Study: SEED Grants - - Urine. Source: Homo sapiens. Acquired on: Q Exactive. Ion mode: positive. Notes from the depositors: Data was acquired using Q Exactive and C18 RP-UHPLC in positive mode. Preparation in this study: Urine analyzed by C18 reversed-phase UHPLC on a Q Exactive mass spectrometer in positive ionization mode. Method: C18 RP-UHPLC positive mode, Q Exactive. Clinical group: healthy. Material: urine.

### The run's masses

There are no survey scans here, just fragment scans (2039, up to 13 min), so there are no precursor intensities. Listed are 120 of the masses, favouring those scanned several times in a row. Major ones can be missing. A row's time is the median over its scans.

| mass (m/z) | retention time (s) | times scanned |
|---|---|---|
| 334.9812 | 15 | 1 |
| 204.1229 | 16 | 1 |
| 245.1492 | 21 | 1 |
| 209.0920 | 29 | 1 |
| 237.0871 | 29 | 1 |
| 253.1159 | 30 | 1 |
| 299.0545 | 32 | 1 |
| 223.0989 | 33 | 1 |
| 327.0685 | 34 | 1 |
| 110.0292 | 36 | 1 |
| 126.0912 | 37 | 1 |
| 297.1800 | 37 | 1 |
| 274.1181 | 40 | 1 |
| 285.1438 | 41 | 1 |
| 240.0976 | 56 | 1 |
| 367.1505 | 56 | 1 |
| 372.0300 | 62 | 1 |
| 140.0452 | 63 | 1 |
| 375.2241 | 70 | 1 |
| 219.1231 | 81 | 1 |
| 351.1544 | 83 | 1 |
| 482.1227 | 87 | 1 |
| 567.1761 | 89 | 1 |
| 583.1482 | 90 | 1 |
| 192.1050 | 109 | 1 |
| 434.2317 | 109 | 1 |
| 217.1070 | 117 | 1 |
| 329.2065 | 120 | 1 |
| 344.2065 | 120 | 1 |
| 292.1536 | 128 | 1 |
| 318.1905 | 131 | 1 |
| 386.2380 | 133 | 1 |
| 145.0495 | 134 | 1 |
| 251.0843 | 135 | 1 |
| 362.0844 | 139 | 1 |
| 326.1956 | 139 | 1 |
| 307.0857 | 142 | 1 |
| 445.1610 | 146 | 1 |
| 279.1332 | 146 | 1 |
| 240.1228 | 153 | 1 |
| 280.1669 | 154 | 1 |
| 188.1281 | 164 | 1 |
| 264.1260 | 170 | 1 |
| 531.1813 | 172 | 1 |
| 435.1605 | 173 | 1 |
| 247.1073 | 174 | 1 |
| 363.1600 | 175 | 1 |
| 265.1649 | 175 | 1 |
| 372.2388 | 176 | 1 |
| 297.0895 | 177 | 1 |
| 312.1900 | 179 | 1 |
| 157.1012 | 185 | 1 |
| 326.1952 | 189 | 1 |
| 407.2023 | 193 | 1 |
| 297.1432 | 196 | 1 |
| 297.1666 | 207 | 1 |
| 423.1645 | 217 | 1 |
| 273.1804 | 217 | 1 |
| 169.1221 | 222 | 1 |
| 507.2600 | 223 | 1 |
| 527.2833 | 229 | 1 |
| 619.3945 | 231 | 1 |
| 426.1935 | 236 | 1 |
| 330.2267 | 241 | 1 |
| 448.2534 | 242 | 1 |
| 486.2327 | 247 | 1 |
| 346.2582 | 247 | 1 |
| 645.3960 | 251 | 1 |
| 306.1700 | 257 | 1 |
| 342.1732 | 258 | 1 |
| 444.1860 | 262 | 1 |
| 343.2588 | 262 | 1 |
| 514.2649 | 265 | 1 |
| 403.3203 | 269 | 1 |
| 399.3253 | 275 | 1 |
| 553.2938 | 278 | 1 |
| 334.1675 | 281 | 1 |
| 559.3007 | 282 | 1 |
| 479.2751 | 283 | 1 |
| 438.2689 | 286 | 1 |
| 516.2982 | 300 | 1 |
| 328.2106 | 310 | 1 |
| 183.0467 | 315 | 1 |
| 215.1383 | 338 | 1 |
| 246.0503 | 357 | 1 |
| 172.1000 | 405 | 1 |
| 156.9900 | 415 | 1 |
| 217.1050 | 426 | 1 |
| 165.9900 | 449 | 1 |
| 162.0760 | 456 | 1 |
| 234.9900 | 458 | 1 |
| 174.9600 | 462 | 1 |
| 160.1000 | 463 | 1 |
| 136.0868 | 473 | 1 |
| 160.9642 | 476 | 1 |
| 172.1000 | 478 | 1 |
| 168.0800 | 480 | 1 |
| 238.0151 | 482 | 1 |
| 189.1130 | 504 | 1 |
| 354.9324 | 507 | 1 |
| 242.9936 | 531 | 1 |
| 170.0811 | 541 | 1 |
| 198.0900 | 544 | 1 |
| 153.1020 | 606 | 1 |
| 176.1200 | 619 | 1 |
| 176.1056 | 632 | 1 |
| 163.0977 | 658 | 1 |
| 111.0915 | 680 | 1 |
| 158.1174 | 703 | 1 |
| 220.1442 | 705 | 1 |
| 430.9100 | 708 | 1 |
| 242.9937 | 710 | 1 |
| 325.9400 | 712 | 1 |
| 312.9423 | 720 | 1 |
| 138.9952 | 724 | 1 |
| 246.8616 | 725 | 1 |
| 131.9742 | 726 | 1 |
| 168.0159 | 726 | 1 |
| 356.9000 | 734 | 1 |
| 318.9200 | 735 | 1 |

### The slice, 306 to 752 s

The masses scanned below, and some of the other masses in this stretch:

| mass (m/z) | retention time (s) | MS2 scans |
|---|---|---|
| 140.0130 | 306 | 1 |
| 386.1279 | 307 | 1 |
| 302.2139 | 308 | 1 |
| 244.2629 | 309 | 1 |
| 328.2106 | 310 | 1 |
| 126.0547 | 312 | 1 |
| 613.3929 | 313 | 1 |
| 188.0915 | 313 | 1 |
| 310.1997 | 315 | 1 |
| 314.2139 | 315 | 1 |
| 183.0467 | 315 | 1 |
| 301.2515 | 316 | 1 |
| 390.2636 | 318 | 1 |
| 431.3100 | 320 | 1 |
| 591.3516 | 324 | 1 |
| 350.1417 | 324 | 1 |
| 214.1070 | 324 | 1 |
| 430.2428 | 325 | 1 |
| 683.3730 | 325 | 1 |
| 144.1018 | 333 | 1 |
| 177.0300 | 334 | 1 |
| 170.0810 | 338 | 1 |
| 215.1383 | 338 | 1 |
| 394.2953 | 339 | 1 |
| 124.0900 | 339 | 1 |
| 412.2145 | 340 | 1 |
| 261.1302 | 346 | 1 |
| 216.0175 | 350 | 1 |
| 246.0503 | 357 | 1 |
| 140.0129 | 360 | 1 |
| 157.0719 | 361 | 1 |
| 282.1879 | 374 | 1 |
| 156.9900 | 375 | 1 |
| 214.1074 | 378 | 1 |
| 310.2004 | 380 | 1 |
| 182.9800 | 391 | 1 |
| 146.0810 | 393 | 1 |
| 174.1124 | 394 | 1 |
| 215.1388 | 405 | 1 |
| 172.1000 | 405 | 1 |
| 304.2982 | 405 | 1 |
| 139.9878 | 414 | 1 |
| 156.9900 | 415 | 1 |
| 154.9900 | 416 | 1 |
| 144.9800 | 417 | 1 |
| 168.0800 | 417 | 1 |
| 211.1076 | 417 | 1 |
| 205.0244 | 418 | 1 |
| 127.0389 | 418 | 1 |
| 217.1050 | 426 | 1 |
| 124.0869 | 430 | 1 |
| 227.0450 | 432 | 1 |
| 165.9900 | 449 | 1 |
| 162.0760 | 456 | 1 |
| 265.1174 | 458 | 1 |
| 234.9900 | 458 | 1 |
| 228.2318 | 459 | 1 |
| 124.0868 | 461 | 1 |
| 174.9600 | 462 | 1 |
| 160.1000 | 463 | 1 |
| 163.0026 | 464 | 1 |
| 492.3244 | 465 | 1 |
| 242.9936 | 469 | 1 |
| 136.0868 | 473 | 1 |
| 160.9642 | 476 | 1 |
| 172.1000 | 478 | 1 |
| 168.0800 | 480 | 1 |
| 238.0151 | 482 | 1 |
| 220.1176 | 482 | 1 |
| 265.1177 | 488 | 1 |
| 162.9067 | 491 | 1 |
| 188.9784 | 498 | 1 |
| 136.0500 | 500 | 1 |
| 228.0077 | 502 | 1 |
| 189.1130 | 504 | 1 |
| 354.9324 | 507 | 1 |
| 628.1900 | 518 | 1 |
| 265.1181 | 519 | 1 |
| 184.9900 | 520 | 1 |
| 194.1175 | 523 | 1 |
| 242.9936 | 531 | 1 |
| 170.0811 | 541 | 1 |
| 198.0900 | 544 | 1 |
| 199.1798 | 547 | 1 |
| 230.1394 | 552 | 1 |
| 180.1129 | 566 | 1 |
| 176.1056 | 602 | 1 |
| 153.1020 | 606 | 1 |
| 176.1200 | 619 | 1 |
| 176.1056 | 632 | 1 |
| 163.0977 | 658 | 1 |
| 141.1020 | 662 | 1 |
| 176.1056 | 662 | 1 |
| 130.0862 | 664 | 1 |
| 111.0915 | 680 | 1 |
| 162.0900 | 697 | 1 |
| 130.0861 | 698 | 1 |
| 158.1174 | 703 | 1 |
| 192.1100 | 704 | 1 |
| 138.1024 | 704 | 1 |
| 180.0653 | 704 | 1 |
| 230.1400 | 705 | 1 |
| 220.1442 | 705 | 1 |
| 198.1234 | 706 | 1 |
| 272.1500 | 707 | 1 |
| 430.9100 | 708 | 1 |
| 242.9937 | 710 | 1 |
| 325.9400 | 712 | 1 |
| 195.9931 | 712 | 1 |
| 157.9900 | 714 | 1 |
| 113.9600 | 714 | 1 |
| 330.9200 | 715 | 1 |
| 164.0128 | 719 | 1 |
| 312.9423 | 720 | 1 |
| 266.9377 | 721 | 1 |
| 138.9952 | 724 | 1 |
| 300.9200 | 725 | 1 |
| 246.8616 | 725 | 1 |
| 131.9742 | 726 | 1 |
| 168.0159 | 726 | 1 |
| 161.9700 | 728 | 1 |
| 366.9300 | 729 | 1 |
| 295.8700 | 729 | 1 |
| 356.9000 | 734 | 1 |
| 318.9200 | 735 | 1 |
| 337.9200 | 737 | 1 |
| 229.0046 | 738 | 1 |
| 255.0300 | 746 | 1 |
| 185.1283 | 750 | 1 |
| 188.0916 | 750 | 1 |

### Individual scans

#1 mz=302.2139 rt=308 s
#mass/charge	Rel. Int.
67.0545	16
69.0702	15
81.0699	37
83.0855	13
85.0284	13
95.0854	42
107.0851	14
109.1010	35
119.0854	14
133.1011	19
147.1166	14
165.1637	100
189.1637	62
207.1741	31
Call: Best ion formula, uncertain: C16H32NO2S+.
Peak assignments: 207.1741 C14H23O+ | 189.1637 C14H21+ | 165.1637 C12H21+ | 147.1166 C11H15+ | 133.1011 C10H13+ | 119.0854 C9H11+ | 109.1010 C8H13+ | 107.0851 C8H11+ | 95.0854 C7H11+ | 85.0284 C4H5O2+ | 83.0855 C6H11+ | 81.0699 C6H9+ | 69.0702 C5H9+ | 67.0545 C5H7+

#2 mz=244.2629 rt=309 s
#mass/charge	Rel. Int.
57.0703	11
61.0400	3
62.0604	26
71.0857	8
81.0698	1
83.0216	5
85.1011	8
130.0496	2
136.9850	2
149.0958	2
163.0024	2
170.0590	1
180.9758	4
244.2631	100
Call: Likely formula C15H33NO ([M+H]+, ion C15H34NO+).
Chance of each structure for C15H33NO [M+H]+: 2-(tridecan-2-ylamino)ethanol, CCCCCCCCCCCC(C)NCCO 15% | other 85%
Peak assignments: 244.2631 C15H34NO+ (precursor) | 85.1011 C6H13+ | 81.0698 C6H9+ | 71.0857 C5H11+ | 62.0604 C2H8NO+ | 57.0703 C4H9+

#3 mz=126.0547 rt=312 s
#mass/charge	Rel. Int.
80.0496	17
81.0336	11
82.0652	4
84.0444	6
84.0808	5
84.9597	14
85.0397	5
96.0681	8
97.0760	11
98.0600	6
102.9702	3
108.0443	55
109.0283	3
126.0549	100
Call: Likely formula C6H7NO2 ([M+H]+, ion C6H8NO2+).
Chance of each structure for C6H7NO2 [M+H]+: 4-aminobenzene-1,3-diol, Nc1ccc(O)cc1O 14% | 4-Aminocatechol, Nc1ccc(O)c(O)c1 12% | 3-aminobenzene-1,2-diol, Nc1cccc(O)c1O 7% | 2-aminobenzene-1,3-diol, Nc1c(O)cccc1O 5% | aminohydroquinone, Nc1cc(O)ccc1O 4% | other 58%
Peak assignments: 126.0549 C6H8NO2+ (precursor) | 109.0283 C6H5O2+ | 108.0443 C6H6NO+ | 98.0600 C5H8NO+ | 84.0444 C4H6NO+ | 82.0652 C5H8N+ | 81.0336 C5H5O+ | 80.0496 C5H6N+

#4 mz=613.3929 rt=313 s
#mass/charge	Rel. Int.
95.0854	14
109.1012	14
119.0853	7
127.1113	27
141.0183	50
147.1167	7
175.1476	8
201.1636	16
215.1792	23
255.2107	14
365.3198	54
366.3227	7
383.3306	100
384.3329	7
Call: Likely formula C33H56O10 ([M+H]+, ion C33H57O10+).
Peak assignments: 383.3306 C27H43O+ | 255.2107 C19H27+ | 215.1792 C16H23+ | 201.1636 C15H21+ | 175.1476 C13H19+ | 147.1167 C11H15+ | 141.0183 C6H5O4+ | 127.1113 C8H15O+ | 119.0853 C9H11+ | 109.1012 C8H13+ | 95.0854 C7H11+

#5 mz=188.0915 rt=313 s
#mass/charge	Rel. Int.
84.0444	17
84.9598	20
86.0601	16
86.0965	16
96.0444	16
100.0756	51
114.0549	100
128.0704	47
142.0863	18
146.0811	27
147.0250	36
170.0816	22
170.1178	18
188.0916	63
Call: Likely formula C8H13NO4 ([M+H]+, ion C8H14NO4+).
Peak assignments: 188.0916 C8H14NO4+ (precursor) | 170.0816 C8H12NO3+ | 146.0811 C6H12NO3+ | 142.0863 C7H12NO2+ | 128.0704 C6H10NO2+ | 114.0549 C5H8NO2+ | 100.0756 C5H10NO+ | 96.0444 C5H6NO+ | 86.0965 C5H12N+ | 86.0601 C4H8NO+ | 84.0444 C4H6NO+

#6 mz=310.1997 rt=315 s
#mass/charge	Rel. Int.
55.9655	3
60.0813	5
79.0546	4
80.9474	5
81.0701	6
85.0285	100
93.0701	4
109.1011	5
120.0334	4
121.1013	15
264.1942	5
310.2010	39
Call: Ion formula C17H28NO4+; adduct and structure open.
Peak assignments: 310.2010 C17H28NO4+ (precursor) | 121.1013 C9H13+ | 109.1011 C8H13+ | 93.0701 C7H9+ | 85.0285 C4H5O2+ | 81.0701 C6H9+ | 60.0813 C3H10N+

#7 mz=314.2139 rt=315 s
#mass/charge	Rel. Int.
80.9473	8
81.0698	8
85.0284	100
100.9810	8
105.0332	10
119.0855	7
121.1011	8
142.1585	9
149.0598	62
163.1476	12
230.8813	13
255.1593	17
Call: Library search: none. Tentative formulas, best first: C17H32NO2S+ 0.19. Low-mass fragments fit 163.1476 C12H19+, 142.1585 C9H20N+, 121.1011 C9H13+, 85.0284 C4H5O2+, 81.0698 C6H9+.

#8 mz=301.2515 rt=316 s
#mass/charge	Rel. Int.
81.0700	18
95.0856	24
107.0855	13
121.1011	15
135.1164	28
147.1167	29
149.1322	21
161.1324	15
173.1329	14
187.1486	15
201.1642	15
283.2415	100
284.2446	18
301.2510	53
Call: Ion formula C21H33O+; adduct and structure open.
Peak assignments: 301.2510 C21H33O+ (precursor) | 283.2415 C21H31+ | 201.1642 C15H21+ | 187.1486 C14H19+ | 173.1329 C13H17+ | 161.1324 C12H17+ | 149.1322 C11H17+ | 147.1167 C11H15+ | 135.1164 C10H15+ | 121.1011 C9H13+ | 107.0855 C8H11+ | 95.0856 C7H11+ | 81.0700 C6H9+

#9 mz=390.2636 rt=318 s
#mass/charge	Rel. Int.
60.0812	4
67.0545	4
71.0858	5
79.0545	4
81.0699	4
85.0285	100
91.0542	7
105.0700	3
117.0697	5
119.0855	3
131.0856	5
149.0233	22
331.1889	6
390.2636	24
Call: Ion formula C23H36NO4+; adduct and structure open.
Peak assignments: 390.2636 C23H36NO4+ (precursor) | 331.1889 C20H27O4+ | 149.0233 C8H5O3+ | 131.0856 C10H11+ | 117.0697 C9H9+ | 91.0542 C7H7+ | 85.0285 C4H5O2+ | 81.0699 C6H9+ | 71.0858 C5H11+ | 67.0545 C5H7+ | 60.0812 C3H10N+

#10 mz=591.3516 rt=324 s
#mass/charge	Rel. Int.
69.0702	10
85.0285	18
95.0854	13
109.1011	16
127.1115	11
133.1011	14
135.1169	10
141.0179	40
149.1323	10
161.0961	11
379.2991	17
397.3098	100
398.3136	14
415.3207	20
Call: Likely formula C33H50O9 ([M+H]+, ion C33H51O9+). Likely class: Steroids and steroid derivatives.
Peak assignments: 415.3207 C27H43O3+ | 397.3098 C27H41O2+ | 379.2991 C27H39O+ | 161.0961 C11H13O+ | 149.1323 C11H17+ | 141.0179 C6H5O4+ | 135.1169 C10H15+ | 133.1011 C10H13+ | 127.1115 C8H15O+ | 109.1011 C8H13+ | 95.0854 C7H11+ | 85.0285 C4H5O2+ | 69.0702 C5H9+

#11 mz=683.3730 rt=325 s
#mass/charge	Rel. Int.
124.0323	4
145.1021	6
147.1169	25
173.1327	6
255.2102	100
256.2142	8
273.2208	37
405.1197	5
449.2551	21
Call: Formula only (level 4): C37H44F2N10O, [M+H]+.
Peak assignments: 449.2551 C24H30FN8+ | 147.1169 C11H15+

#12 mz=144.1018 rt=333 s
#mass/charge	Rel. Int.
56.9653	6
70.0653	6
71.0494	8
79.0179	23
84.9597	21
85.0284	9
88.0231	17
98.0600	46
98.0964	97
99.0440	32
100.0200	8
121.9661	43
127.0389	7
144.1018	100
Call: Ion formula C7H14NO2+; adduct and structure open.
Peak assignments: 144.1018 C7H14NO2+ (precursor) | 99.0440 C5H7O2+ | 98.0964 C6H12N+ | 98.0600 C5H8NO+ | 85.0284 C4H5O2+ | 79.0179 C5H3O+ | 71.0494 C4H7O+ | 70.0653 C4H8N+

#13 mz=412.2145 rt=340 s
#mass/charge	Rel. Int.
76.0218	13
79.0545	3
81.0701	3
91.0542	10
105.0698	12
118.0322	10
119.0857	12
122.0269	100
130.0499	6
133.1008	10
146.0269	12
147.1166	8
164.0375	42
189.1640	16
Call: Likely formula C21H33NO5S ([M+H]+, ion C21H34NO5S+). Likely class: Carboxylic acids and derivatives.
Chance of each structure for C21H33NO5S [M+H]+: CCCCCCCC=CC=CC=CC(CC(=O)O)SCC(NC(C)=O)C(=O)O (in silico) 14% | CCCCCC=CC=CC=CC(CCCC(=O)O)SCC(NC(C)=O)C(=O)O (in silico) 3% | other 83%
Peak assignments: 189.1640 C14H21+ | 164.0375 C5H10NO3S+ | 147.1166 C11H15+ | 146.0269 C5H8NO2S+ | 133.1008 C10H13+ | 130.0499 C5H8NO3+ | 122.0269 C3H8NO2S+ | 119.0857 C9H11+ | 118.0322 C4H8NOS+ | 105.0698 C8H9+ | 91.0542 C7H7+ | 76.0218 C2H6NS+

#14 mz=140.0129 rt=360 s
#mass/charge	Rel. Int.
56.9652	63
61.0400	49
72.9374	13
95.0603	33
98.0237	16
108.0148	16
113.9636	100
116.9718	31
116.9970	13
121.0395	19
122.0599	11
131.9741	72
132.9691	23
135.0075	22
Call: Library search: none. No confident formula.

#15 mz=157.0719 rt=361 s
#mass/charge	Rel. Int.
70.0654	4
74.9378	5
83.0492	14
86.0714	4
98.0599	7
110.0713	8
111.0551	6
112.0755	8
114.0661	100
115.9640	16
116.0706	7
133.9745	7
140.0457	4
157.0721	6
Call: Likely formula C5H8N4O2 ([M+H]+, ion C5H9N4O2+).
Peak assignments: 157.0721 C5H9N4O2+ (precursor) | 140.0457 C5H6N3O2+ | 114.0661 C4H8N3O+ | 86.0714 C3H8N3+ | 70.0654 C4H8N+

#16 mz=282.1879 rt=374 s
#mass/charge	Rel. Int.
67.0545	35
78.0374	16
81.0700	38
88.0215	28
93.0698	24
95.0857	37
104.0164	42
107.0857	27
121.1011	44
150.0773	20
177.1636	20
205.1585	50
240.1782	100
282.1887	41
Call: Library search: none. Tentative formulas, best first: C16H28NOS+ 0.83. If right, neutral C16H27NOS, [M+H]+. Assuming C16H28NOS+: assigned ions: 240.1782 C14H26NS+, 205.1585 C14H21O+, 177.1636 C13H21+, 121.1011 C9H13+, 107.0857 C8H11+, 104.0164 C3H6NOS+, 95.0857 C7H11+, 93.0698 C7H9+, 88.0215 C3H6NS+, 81.0700 C6H9+, 78.0374 C2H8NS+, 67.0545 C5H7+. Mass differences fit C2H2O to 240.1782.

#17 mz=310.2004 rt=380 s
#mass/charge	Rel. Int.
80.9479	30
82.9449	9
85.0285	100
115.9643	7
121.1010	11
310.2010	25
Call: Ion formula C17H28NO4+; adduct and structure open. Likely class: Fatty Acyls.
Peak assignments: 310.2010 C17H28NO4+ (precursor) | 121.1010 C9H13+ | 85.0285 C4H5O2+

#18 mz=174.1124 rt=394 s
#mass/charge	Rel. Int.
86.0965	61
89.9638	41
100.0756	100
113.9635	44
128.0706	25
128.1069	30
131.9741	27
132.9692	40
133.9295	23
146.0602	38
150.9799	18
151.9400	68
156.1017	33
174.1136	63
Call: Likely formula C8H15NO3 ([M+H]+, ion C8H16NO3+).
Chance of each structure for C8H15NO3 [M+H]+: N-acetyl-l-leucine, CC(=O)NC(CC(C)C)C(=O)O 16% | N-Acetyl-allo-isoleucine, CCC(C)C(NC(C)=O)C(=O)O 4% | N-acetyl-d-norleucine, CCCCC(NC(C)=O)C(=O)O 4% | other 76%
Peak assignments: 174.1136 C8H16NO3+ (precursor) | 156.1017 C8H14NO2+ | 128.1069 C7H14NO+ | 128.0706 C6H10NO2+ | 100.0756 C5H10NO+ | 86.0965 C5H12N+

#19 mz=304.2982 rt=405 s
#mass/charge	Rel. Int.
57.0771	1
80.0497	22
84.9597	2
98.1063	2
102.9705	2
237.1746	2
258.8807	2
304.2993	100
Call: Ion formula C21H38N+; adduct and structure open. A better scan would help confirm this.
Peak assignments: 304.2993 C21H38N+ (precursor) | 80.0497 C5H6N+

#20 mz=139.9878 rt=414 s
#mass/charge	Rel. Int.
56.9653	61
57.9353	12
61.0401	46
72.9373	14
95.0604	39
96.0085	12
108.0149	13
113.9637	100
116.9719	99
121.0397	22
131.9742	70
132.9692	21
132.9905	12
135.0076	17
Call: Reads as inorganic or metal-containing ion. A better scan would help confirm this.

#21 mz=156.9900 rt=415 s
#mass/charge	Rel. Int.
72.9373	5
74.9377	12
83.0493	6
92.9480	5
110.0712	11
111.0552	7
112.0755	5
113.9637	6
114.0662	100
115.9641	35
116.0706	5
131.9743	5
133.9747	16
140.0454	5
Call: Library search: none. No confident formula.

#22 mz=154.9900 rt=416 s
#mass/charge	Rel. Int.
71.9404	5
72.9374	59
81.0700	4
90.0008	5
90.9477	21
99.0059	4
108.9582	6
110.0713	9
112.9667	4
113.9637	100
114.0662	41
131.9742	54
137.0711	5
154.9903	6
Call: Reads as inorganic or metal-containing ion.

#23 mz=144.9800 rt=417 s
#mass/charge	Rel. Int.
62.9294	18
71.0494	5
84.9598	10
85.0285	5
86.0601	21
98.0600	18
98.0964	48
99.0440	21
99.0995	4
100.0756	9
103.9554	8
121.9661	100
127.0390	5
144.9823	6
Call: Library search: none. No confident formula. Mass differences fit C2H4O2 to 84.9598.

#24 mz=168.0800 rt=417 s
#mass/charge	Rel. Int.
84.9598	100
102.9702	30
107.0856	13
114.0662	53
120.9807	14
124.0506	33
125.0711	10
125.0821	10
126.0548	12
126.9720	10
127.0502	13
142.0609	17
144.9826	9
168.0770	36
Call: Best ion formula, uncertain: C12H10N+. May be an in-source fragment. Much of the strong signal is not assigned to this ion.

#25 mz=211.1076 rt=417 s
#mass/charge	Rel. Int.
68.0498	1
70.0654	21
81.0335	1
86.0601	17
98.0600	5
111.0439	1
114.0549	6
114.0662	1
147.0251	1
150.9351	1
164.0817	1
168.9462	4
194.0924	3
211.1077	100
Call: [M+H]+ of C10H14N2O3; a weak lead is Cyclic-Pro-hyp, O=C1C2CC(O)CN2C(=O)C2CCCN12 or something close to it.
Peak assignments: 211.1077 C10H15N2O3+ (precursor) | 114.0549 C5H8NO2+ | 111.0439 C6H7O2+ | 98.0600 C5H8NO+ | 86.0601 C4H8NO+ | 70.0654 C4H8N+ | 68.0498 C4H6N+

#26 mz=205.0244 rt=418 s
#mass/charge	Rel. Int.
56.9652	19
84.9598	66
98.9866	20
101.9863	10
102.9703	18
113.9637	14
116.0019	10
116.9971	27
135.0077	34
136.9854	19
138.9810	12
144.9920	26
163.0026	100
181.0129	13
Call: Reads as inorganic or metal-containing ion.

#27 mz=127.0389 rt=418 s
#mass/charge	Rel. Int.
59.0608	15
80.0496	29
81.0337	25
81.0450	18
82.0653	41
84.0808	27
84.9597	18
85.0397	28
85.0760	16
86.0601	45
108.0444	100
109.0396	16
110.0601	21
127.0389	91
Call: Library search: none. No confident formula. Mass differences fit CH2O2 to 81.0337. Low-mass fragments fit 85.0397 C3H5N2O+, 81.0450 C4H5N2+, 81.0337 C5H5O+.

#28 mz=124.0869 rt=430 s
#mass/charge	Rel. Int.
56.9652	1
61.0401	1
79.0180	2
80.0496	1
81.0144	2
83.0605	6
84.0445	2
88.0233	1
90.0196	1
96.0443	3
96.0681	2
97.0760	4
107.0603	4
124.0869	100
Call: Ion formula C6H10N3+; adduct and structure open.
Peak assignments: 124.0869 C6H10N3+ (precursor) | 107.0603 C6H7N2+ | 97.0760 C5H9N2+ | 83.0605 C4H7N2+ | 80.0496 C5H6N+

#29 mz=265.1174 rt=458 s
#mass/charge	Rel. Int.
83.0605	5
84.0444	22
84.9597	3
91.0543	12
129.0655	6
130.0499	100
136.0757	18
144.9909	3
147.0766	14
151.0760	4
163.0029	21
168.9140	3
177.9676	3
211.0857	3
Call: Neutral formula C13H16N2O4 ([M+H]+); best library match Phenylacetylglutamine, SMILES C(CC(NC(=O)Cc1ccccc1)C(=O)O)C(N)=O.
Peak assignments: 147.0766 C5H11N2O3+ | 136.0757 C8H10NO+ | 130.0499 C5H8NO3+ | 129.0655 C5H9N2O2+ | 91.0543 C7H7+ benzyl/tropylium | 84.0444 C4H6NO+ | 83.0605 C4H7N2+

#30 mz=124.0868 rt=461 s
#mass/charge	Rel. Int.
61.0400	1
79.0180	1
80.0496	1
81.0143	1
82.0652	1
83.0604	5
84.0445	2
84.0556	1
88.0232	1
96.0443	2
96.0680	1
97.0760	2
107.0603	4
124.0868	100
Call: Ion formula C6H10N3+; adduct and structure open.
Peak assignments: 124.0868 C6H10N3+ (precursor) | 107.0603 C6H7N2+ | 97.0760 C5H9N2+ | 84.0556 C3H6N3+ | 83.0604 C4H7N2+ | 82.0652 C5H8N+ | 80.0496 C5H6N+

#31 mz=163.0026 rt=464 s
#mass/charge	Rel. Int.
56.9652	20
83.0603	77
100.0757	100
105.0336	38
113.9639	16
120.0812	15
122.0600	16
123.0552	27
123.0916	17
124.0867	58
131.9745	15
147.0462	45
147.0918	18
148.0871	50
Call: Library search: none. No confident formula.

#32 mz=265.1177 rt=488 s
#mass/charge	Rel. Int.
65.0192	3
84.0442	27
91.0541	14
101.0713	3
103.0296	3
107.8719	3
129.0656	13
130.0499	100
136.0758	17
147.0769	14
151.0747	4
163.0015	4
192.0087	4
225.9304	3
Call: [M+H]+ of Phenylacetylglutamine (C13H16N2O4); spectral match. NC(=O)CCC(NC(=O)Cc1ccccc1)C(=O)O No standard was run, so an isomer is possible.
Peak assignments: 147.0769 C5H11N2O3+ | 136.0758 C8H10NO+ | 130.0499 C5H8NO3+ | 129.0656 C5H9N2O2+ | 101.0713 C4H9N2O+ | 91.0541 C7H7+ benzyl/tropylium | 84.0442 C4H6NO+

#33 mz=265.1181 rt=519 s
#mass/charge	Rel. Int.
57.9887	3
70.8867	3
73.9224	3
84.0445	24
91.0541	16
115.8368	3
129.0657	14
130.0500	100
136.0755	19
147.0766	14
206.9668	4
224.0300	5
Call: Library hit: Phenylacetylglutamine; C13H16N2O4; [M+H]+; NC(=O)CCC(NC(=O)Cc1ccccc1)C(=O)O.
Peak assignments: 147.0766 C5H11N2O3+ | 136.0755 C8H10NO+ | 130.0500 C5H8NO3+ | 129.0657 C5H9N2O2+ | 91.0541 C7H7+ benzyl/tropylium | 84.0445 C4H6NO+

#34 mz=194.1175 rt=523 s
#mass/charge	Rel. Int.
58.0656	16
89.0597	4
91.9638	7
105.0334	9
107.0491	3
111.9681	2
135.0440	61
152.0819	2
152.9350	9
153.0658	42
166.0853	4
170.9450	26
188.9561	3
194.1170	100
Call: Ion formula C11H16NO2+; adduct and structure open.
Peak assignments: 194.1170 C11H16NO2+ (precursor) | 166.0853 C9H12NO2+ | 135.0440 C8H7O2+ | 107.0491 C7H7O+ | 105.0334 C7H5O+ | 58.0656 C3H8N+

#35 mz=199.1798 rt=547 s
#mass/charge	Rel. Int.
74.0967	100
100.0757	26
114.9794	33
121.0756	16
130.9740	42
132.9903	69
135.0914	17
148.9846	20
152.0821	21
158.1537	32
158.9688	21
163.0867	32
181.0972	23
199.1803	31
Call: Best ion formula, uncertain: C11H23N2O+. A better scan would help confirm this. Much of the strong signal is not assigned to this ion.

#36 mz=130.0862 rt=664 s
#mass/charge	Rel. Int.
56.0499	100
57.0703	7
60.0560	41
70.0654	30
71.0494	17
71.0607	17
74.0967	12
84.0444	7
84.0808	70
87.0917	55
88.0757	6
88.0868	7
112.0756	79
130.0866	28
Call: Likely formula C6H11NO2 ([M+H]+, ion C6H12NO2+).
Peak assignments: 130.0866 C6H12NO2+ (precursor) | 112.0756 C6H10NO+ | 88.0757 C4H10NO+ | 84.0808 C5H10N+ | 84.0444 C4H6NO+ | 74.0967 C4H12N+ | 71.0494 C4H7O+ | 70.0654 C4H8N+ | 57.0703 C4H9+ | 56.0499 C3H6N+

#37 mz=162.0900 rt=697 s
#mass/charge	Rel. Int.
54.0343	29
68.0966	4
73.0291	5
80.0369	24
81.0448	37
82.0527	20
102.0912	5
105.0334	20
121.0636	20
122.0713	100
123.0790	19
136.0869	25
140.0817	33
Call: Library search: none. No confident formula. Low-mass fragments fit 122.0713 C6H8N3+, 54.0343 C3H4N+.

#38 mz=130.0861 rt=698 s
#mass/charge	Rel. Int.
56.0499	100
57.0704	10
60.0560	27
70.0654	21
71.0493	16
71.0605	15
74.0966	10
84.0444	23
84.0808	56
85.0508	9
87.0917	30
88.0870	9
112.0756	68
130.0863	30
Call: Likely formula C6H11NO2 ([M+H]+, ion C6H12NO2+).
Peak assignments: 130.0863 C6H12NO2+ (precursor) | 112.0756 C6H10NO+ | 84.0808 C5H10N+ | 84.0444 C4H6NO+ | 74.0966 C4H12N+ | 71.0493 C4H7O+ | 70.0654 C4H8N+ | 57.0704 C4H9+ | 56.0499 C3H6N+

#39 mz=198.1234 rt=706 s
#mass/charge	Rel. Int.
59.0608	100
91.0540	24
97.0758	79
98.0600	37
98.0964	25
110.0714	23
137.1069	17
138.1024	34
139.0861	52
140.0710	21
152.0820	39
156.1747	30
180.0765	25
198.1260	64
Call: Likely formula C9H15N3O2 ([M+H]+, ion C9H16N3O2+).
Peak assignments: 152.0820 C7H10N3O+ | 140.0710 C7H10NO2+ | 139.0861 C7H11N2O+ | 138.1024 C7H12N3+ | 137.1069 C8H13N2+ | 110.0714 C5H8N3+ | 98.0964 C6H12N+ | 98.0600 C5H8NO+ | 97.0758 C5H9N2+ | 91.0540 C7H7+ | 59.0608 C2H7N2+

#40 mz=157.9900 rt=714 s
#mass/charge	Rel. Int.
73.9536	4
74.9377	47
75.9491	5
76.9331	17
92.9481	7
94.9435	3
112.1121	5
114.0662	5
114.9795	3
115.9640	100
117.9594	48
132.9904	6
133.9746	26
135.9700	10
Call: Reads as inorganic or metal-containing ion.

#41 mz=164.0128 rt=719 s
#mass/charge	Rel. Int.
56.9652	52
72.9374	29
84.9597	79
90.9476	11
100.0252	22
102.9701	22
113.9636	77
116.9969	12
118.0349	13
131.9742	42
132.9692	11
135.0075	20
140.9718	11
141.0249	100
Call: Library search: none. No confident formula.

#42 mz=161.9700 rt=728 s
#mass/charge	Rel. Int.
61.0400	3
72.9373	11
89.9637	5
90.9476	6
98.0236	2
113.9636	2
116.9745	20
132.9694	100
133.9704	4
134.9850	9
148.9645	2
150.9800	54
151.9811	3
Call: Reads as inorganic or metal-containing ion.

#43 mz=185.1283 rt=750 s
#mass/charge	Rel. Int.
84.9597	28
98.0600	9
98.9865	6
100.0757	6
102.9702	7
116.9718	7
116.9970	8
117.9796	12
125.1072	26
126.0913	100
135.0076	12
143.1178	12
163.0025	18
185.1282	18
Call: Likely formula C9H16N2O2 ([M+H]+, ion C9H17N2O2+).
Chance of each structure for C9H16N2O2 [M+H]+: N-[3-(2-oxopyrrolidin-1-yl)propyl]acetamide, CC(=O)NCCCN1CCCC1=O 46% | other 54%
Peak assignments: 185.1282 C9H17N2O2+ (precursor) | 143.1178 C7H15N2O+ | 126.0913 C7H12NO+ | 125.1072 C7H13N2+ | 100.0757 C5H10NO+ | 98.0600 C5H8NO+

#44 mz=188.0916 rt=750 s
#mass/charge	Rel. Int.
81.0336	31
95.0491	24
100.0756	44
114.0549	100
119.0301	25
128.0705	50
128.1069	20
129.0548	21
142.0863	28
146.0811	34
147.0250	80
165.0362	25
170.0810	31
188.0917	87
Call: Likely formula C8H13NO4 ([M+H]+, ion C8H14NO4+).
Peak assignments: 188.0917 C8H14NO4+ (precursor) | 170.0810 C8H12NO3+ | 146.0811 C6H12NO3+ | 142.0863 C7H12NO2+ | 129.0548 C6H9O3+ | 128.0705 C6H10NO2+ | 114.0549 C5H8NO2+ | 100.0756 C5H10NO+ | 95.0491 C6H7O+ | 81.0336 C5H5O+

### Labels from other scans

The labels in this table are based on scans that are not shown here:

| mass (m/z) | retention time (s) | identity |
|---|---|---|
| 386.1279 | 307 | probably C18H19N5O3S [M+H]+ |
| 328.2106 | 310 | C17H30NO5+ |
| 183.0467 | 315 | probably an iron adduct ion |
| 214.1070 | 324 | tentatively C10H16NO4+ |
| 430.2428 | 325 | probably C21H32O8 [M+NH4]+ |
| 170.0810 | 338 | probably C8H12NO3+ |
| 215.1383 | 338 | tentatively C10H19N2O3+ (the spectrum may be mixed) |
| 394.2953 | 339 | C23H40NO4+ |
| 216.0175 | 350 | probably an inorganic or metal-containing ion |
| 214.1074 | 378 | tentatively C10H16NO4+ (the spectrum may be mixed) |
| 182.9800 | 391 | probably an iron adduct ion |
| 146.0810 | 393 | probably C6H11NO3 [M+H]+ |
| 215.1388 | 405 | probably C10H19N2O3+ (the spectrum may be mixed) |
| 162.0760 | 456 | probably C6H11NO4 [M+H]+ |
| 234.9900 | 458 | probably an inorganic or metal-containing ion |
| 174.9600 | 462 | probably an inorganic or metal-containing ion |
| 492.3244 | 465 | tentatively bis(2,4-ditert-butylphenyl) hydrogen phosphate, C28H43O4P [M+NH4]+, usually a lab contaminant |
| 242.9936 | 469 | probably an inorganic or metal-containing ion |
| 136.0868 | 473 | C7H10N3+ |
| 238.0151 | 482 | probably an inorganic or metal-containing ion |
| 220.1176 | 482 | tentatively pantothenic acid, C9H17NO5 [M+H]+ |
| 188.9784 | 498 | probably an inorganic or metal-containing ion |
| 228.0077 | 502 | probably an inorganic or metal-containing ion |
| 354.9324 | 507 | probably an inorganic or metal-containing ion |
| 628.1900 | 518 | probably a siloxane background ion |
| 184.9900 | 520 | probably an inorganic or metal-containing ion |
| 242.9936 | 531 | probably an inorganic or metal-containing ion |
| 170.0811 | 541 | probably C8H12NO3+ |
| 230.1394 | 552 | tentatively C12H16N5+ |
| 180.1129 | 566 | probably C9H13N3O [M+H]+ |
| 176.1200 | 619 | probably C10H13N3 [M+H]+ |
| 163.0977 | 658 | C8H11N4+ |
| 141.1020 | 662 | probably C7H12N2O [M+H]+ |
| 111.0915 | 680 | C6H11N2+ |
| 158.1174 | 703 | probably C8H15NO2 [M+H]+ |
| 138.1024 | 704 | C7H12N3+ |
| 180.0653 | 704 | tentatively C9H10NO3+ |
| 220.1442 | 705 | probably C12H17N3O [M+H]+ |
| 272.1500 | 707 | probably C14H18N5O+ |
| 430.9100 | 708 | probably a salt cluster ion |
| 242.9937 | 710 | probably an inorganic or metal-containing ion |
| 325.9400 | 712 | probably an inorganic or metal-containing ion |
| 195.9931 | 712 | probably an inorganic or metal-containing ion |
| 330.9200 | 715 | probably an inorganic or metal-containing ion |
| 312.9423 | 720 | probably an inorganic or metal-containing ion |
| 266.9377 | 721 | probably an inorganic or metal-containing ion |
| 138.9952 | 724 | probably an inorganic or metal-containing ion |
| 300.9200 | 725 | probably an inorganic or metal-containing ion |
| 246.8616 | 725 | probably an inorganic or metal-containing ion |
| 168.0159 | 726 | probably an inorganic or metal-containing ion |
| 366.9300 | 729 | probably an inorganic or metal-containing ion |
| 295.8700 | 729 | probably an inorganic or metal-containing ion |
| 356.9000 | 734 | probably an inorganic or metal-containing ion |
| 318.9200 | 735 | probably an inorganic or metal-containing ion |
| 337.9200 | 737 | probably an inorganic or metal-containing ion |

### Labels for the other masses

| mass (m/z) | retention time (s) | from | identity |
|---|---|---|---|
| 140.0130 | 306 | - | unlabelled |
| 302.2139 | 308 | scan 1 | tentatively C16H32NO2S+ |
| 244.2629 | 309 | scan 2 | probably C15H33NO [M+H]+ |
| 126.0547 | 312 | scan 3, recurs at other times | probably C6H7NO2 [M+H]+ (perhaps background, or a peak's tail) |
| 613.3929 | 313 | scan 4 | probably C33H56O10 [M+H]+ |
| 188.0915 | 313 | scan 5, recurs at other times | probably C8H13NO4 [M+H]+ (perhaps background, or a peak's tail) |
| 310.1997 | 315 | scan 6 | C17H28NO4+ |
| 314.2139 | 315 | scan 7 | unlabelled |
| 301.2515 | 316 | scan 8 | C21H33O+ |
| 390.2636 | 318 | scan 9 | C23H36NO4+ |
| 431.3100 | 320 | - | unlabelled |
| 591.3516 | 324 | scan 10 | probably C33H50O9 [M+H]+ |
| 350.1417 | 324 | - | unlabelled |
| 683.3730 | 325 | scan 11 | probably C37H44F2N10O [M+H]+ |
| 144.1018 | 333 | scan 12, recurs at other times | C7H14NO2+ (perhaps background, or a peak's tail) |
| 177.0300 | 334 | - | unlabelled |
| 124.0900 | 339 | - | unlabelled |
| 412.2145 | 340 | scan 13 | probably C21H33NO5S [M+H]+ |
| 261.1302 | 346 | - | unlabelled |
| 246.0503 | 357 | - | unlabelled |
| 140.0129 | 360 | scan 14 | unlabelled |
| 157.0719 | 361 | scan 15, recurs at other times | probably C5H8N4O2 [M+H]+ (perhaps background, or a peak's tail) |
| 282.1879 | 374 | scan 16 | unlabelled |
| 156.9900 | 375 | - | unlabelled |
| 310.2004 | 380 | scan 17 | C17H28NO4+ |
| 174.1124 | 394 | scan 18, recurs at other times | probably C8H15NO3 [M+H]+ (perhaps background, or a peak's tail) |
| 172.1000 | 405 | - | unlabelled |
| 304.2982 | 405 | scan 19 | probably C21H38N+ |
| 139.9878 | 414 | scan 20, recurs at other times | probably an inorganic or metal-containing ion (perhaps background, or a peak's tail) |
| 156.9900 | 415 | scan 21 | unlabelled |
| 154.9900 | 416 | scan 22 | probably an inorganic or metal-containing ion |
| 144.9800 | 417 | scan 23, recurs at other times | unlabelled (perhaps background, or a peak's tail) |
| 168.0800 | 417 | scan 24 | tentatively C12H10N+ (the spectrum may be mixed) |
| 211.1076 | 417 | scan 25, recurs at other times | tentatively Cyclic-Pro-hyp or an isomer, C10H14N2O3 [M+H]+ (perhaps background, or a peak's tail) |
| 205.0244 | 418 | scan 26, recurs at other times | probably an inorganic or metal-containing ion (perhaps background, or a peak's tail) |
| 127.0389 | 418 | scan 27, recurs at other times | unlabelled (perhaps background, or a peak's tail) |
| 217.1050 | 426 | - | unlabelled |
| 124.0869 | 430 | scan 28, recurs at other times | C6H10N3+ (perhaps background, or a peak's tail) |
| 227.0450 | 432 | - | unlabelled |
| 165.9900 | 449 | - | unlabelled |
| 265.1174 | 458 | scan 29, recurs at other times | putatively Phenylacetylglutamine, C13H16N2O4 [M+H]+ (perhaps background, or a peak's tail) |
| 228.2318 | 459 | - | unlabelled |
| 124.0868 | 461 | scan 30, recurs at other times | C6H10N3+ (perhaps background, or a peak's tail) |
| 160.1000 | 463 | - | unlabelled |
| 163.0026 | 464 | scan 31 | unlabelled |
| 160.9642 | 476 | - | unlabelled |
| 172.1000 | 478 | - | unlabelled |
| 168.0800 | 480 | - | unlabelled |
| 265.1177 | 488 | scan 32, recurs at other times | putatively Phenylacetylglutamine, C13H16N2O4 [M+H]+ (perhaps background, or a peak's tail) |
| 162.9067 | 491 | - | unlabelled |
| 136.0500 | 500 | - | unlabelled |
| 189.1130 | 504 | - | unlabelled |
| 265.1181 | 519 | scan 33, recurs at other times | putatively Phenylacetylglutamine, C13H16N2O4 [M+H]+ (perhaps background, or a peak's tail) |
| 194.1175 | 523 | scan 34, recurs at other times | C11H16NO2+ (perhaps background, or a peak's tail) |
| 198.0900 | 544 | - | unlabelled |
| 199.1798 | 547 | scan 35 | tentatively C11H23N2O+ (the spectrum may be mixed) |
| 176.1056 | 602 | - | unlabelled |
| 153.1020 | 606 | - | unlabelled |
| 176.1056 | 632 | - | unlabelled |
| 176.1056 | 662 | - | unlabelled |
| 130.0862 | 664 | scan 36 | probably C6H11NO2 [M+H]+ |
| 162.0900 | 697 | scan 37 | unlabelled |
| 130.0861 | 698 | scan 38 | probably C6H11NO2 [M+H]+ |
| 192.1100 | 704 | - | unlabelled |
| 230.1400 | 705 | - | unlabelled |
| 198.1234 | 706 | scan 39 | probably C9H15N3O2 [M+H]+ |
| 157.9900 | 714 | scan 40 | probably an inorganic or metal-containing ion |
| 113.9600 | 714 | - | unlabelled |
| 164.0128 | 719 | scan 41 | unlabelled |
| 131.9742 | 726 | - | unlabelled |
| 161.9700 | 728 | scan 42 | probably an inorganic or metal-containing ion |
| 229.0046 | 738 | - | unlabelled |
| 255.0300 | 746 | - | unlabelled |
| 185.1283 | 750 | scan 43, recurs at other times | probably C9H16N2O2 [M+H]+ (perhaps background, or a peak's tail) |
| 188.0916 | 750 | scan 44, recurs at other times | probably C8H13NO4 [M+H]+ (perhaps background, or a peak's tail) |